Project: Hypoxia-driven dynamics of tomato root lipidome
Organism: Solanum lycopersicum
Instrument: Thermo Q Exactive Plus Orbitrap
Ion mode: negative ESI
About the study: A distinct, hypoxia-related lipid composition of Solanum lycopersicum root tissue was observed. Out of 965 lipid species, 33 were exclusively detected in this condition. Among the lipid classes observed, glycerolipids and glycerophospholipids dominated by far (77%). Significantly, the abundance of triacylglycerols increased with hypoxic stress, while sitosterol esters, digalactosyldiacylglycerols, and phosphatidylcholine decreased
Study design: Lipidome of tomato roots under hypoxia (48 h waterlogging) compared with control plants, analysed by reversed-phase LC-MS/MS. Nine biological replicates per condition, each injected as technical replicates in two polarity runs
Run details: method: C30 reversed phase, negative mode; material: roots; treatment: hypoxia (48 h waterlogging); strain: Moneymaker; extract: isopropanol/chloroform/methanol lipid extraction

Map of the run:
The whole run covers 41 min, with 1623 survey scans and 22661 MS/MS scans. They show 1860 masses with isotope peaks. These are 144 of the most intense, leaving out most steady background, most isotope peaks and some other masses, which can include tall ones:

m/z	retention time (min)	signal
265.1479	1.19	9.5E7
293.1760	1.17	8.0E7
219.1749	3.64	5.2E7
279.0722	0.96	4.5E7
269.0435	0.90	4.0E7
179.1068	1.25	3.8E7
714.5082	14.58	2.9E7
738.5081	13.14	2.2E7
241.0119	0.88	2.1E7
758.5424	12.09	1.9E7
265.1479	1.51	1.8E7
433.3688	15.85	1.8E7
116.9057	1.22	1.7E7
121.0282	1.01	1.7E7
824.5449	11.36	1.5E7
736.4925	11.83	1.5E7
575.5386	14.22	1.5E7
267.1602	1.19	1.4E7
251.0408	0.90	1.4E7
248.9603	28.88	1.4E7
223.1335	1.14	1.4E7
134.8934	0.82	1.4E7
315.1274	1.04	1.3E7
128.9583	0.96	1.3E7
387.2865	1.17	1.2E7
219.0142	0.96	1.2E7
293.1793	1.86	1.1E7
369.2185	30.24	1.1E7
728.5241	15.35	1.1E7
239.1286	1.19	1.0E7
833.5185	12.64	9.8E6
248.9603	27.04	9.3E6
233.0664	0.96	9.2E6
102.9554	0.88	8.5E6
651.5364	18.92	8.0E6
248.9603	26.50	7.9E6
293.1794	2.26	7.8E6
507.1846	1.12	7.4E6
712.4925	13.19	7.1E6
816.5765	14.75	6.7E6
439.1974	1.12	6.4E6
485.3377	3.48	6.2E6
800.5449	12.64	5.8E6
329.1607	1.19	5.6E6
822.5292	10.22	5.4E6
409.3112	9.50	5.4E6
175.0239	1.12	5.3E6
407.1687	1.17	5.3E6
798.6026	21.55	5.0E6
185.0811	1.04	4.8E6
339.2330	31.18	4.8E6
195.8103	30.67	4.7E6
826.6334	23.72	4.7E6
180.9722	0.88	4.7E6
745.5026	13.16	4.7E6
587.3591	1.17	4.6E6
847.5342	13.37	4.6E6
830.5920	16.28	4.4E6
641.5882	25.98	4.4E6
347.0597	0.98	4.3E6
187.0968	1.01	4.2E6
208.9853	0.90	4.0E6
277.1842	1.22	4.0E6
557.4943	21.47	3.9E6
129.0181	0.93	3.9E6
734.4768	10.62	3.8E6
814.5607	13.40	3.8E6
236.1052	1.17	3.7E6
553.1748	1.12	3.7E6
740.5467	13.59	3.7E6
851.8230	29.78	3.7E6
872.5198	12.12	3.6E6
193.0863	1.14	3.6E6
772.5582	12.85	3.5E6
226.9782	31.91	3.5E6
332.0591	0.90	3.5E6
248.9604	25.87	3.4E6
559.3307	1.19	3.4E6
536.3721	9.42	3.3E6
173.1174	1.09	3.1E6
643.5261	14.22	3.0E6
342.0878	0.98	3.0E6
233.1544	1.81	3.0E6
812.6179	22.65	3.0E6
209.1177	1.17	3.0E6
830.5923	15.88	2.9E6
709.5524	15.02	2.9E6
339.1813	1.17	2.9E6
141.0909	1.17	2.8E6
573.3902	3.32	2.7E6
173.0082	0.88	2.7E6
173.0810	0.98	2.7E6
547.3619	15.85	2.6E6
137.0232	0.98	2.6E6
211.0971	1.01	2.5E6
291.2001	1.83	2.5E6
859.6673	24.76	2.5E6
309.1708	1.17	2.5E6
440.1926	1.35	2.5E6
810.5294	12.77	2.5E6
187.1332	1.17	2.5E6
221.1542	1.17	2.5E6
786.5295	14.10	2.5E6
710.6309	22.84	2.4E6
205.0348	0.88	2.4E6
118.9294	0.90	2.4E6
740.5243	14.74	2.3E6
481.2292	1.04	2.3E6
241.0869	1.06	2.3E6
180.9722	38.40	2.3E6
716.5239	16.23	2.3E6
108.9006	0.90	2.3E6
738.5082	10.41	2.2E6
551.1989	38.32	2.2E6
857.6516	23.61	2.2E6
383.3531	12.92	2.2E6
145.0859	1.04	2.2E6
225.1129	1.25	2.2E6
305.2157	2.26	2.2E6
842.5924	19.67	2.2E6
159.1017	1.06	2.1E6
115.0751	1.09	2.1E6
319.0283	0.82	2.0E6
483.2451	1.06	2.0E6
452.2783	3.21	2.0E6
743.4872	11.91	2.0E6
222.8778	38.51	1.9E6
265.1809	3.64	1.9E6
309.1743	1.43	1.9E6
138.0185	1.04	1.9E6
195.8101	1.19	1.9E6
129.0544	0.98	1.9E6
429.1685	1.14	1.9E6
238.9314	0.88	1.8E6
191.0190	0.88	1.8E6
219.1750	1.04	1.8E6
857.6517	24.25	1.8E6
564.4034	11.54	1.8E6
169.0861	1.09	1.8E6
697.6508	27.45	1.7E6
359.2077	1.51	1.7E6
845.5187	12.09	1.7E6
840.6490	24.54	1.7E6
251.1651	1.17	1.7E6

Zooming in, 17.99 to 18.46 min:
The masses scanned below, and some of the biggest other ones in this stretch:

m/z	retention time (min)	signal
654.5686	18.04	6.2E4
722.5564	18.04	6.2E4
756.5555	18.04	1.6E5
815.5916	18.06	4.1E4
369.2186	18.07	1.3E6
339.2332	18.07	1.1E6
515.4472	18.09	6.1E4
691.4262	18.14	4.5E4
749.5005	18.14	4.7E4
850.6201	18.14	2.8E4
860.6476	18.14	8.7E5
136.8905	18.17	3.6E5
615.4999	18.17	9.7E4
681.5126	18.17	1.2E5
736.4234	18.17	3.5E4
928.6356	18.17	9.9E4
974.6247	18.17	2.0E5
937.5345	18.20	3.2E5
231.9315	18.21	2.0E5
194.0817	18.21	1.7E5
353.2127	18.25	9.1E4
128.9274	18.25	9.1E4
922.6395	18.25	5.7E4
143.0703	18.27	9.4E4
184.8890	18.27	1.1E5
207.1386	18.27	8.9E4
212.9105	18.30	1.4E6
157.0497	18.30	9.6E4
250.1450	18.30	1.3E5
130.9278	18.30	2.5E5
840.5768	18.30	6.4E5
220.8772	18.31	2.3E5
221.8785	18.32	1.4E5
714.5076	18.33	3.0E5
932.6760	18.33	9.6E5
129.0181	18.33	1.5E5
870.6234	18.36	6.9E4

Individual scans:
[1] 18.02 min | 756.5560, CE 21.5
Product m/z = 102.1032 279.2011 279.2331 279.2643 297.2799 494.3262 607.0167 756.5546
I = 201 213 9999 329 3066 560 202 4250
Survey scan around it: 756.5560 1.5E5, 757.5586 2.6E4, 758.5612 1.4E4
Ion formula C42H79NO8P-; adduct and structure open. Likely class: Glycerophospholipids.
Peak assignments: 279.2331: C18H31O2- | 297.2799: C19H37O2- | 494.3262: C24H49NO7P- | 756.5546: precursor

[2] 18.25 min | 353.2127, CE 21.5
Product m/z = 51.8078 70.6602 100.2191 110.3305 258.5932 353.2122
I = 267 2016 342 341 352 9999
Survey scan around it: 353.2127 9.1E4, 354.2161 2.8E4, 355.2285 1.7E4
Tentative composition C23H29O3-. A better scan would help confirm this.

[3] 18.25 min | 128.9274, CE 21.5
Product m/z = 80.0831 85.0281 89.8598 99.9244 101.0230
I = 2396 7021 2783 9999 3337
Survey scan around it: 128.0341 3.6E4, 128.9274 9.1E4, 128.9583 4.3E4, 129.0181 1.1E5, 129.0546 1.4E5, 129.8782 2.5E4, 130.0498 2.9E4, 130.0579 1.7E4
Reads as inorganic or metal-containing ion. A better scan would help confirm this. The spectrum may be mixed.

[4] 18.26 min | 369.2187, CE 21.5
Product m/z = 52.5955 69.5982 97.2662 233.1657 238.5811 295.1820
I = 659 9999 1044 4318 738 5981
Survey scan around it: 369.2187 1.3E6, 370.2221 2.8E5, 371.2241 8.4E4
Tentative composition C22H29N2O3-. Much of the strong signal is not assigned to this ion.

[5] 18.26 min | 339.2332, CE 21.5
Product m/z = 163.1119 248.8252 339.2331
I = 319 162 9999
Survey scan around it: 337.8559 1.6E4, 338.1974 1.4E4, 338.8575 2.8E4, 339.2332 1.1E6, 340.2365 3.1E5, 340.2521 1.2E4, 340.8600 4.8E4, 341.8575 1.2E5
Likely 2,2`-Methylenebis(6-tert-butyl-p-cresol), Cc1cc(Cc2cc(C)cc(C(C)(C)C)c2O)c(O)c(C(C)(C)C)c1 (C23H32O2, [M-H]-).
Peak assignments: 163.1119: C11H15O- (piece *c1cc(C)cc(C(C)(C)C)c1O) | 339.2331: precursor
Candidates for C23H32O2 [M-H]-, with the chance of each: 83% 2,2`-Methylenebis(6-tert-butyl-p-cresol), Cc1cc(Cc2cc(C)cc(C(C)(C)C)c2O)c(O)c(C(C)(C)C)c1 | 17% not listed

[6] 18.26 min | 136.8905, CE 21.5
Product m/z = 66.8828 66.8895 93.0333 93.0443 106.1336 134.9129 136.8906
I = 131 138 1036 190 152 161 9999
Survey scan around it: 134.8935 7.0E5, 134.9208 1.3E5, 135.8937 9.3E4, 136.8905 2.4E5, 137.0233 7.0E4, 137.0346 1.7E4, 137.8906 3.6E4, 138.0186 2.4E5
Reads as inorganic or metal-containing ion. A better scan would help confirm this.

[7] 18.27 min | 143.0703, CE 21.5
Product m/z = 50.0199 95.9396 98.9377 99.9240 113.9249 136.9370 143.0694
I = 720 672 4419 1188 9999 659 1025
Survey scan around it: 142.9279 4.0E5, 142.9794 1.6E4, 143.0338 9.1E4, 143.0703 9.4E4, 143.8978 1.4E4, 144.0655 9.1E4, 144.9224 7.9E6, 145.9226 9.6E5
Reads as inorganic or metal-containing ion. The spectrum may be mixed.

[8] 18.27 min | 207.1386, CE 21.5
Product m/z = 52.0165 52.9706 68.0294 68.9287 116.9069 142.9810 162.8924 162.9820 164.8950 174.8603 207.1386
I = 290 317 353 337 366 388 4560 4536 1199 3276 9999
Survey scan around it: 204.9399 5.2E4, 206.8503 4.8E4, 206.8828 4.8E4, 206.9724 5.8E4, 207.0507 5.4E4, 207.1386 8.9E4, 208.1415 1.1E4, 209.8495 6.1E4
Reads as inorganic or metal-containing ion. The spectrum may be mixed.

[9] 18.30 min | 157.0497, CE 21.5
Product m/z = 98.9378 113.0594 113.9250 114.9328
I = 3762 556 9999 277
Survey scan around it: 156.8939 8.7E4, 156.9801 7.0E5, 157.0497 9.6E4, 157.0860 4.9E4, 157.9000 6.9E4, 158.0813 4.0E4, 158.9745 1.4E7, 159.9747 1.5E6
Reads as inorganic or metal-containing ion. The spectrum may be mixed.

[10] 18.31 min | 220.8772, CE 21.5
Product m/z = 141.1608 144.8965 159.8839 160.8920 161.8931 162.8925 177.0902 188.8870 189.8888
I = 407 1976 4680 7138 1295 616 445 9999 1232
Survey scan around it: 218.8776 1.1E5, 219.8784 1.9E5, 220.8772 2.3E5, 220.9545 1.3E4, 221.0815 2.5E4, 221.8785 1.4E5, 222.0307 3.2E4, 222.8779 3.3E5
Reads as inorganic or metal-containing ion.

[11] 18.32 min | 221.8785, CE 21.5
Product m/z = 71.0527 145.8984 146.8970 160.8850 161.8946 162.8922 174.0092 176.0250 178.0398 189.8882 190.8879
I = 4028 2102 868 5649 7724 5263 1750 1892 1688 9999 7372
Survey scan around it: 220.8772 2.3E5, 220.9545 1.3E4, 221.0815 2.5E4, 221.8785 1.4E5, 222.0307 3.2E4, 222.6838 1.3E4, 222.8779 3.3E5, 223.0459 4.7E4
Reads as inorganic or metal-containing ion.

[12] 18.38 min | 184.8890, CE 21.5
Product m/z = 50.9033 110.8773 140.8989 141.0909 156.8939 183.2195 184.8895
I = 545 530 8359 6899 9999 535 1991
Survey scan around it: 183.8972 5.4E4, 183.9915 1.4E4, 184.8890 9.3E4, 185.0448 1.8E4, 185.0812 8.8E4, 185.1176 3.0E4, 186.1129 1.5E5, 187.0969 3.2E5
Mass differences fit CO to 156.8939, CO2 to 140.8989. No formula scored well. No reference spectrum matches. The spectrum may be mixed.

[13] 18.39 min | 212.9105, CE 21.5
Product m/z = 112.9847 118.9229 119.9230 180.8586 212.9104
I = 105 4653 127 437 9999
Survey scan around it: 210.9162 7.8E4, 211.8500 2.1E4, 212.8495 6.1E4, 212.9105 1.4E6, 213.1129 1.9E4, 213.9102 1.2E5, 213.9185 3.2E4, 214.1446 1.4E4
Reads as inorganic or metal-containing ion.

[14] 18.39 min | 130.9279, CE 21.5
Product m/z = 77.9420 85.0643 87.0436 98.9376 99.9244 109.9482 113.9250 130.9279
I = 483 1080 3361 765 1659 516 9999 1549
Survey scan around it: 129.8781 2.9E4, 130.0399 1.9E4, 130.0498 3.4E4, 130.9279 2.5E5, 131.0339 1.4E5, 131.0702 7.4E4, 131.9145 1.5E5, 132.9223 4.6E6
Reads as inorganic or metal-containing ion.

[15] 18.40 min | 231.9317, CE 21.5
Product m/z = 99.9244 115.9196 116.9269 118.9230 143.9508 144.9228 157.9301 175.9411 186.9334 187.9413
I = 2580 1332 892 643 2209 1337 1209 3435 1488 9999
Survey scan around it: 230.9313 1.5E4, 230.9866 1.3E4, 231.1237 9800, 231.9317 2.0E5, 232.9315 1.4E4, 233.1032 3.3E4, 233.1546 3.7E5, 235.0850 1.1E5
Reads as inorganic or metal-containing ion.

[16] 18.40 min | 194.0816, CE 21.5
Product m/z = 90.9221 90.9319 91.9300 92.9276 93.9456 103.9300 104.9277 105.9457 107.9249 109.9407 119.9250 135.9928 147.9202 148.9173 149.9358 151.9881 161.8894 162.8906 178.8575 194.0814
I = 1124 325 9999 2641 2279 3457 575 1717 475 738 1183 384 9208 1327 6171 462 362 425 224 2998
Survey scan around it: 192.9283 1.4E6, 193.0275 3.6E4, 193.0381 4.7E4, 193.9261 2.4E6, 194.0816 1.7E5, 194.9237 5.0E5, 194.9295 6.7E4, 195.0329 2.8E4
Reads as inorganic or metal-containing ion. The spectrum may be mixed.

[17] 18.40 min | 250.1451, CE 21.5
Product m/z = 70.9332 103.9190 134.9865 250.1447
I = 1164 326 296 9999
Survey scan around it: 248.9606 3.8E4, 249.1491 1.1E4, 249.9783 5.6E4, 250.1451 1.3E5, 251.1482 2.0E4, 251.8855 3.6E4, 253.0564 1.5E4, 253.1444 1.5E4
Reads as inorganic or metal-containing ion. A better scan would help confirm this.

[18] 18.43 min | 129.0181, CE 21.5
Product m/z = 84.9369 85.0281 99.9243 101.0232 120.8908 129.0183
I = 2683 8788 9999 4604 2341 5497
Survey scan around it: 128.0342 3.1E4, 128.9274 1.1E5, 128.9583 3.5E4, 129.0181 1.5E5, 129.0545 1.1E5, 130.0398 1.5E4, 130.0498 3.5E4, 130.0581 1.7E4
Reads as inorganic or metal-containing ion. A better scan would help confirm this. The spectrum may be mixed.

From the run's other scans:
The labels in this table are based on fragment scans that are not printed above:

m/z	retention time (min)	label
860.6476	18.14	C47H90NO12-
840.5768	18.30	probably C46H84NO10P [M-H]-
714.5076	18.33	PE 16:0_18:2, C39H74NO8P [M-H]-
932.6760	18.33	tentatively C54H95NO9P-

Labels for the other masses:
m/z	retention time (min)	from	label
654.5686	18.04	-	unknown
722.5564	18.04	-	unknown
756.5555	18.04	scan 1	C42H79NO8P-
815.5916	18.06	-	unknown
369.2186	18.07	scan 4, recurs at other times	tentatively C22H29N2O3- (the spectrum may be mixed) (perhaps background, or a peak's tail)
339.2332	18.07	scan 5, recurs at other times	likely 2,2`-Methylenebis(6-tert-butyl-p-cresol), C23H32O2 [M-H]-, usually a lab contaminant (perhaps background, or a peak's tail)
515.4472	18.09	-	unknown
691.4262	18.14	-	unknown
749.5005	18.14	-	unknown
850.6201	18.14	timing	probably [M+Cl]- of the molecule that gives 860.6476 (C46H89NO10)
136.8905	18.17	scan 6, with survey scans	probably an isotope peak of 134.8935
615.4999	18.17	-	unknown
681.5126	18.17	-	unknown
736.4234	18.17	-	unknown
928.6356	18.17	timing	probably [M+HCOO+HCOONa]- of the molecule that gives 860.6476 (C46H89NO10)
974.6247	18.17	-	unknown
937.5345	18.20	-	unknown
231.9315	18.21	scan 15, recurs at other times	probably an inorganic or metal-containing ion (perhaps background, or a peak's tail)
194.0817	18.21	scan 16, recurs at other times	probably an inorganic or metal-containing ion (perhaps background, or a peak's tail)
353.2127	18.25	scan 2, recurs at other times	tentatively C23H29O3- (perhaps background, or a peak's tail)
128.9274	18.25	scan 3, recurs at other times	probably an inorganic or metal-containing ion (perhaps background, or a peak's tail)
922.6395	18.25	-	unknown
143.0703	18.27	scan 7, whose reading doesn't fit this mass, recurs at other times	unknown (perhaps background, or a peak's tail)
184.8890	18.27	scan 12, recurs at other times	unknown (perhaps background, or a peak's tail)
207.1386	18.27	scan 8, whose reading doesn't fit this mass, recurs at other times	unknown (perhaps background, or a peak's tail)
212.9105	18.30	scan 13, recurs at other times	probably an inorganic or metal-containing ion (perhaps background, or a peak's tail)
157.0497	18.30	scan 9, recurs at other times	probably an inorganic or metal-containing ion (perhaps background, or a peak's tail)
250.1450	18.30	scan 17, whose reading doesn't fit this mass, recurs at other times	unknown (perhaps background, or a peak's tail)
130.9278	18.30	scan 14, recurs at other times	probably an inorganic or metal-containing ion (perhaps background, or a peak's tail)
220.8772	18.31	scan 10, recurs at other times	probably an inorganic or metal-containing ion (perhaps background, or a peak's tail)
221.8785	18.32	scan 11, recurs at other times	probably an inorganic or metal-containing ion (perhaps background, or a peak's tail)
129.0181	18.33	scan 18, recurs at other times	probably an inorganic or metal-containing ion (perhaps background, or a peak's tail)
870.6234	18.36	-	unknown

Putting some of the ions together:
- At 18.14 min, 3 masses probably come from one molecule, C46H89NO10: 860.6476 [M+HCOO]-, 850.6201 [M+Cl]- and 928.6356 [M+HCOO+HCOONa]-.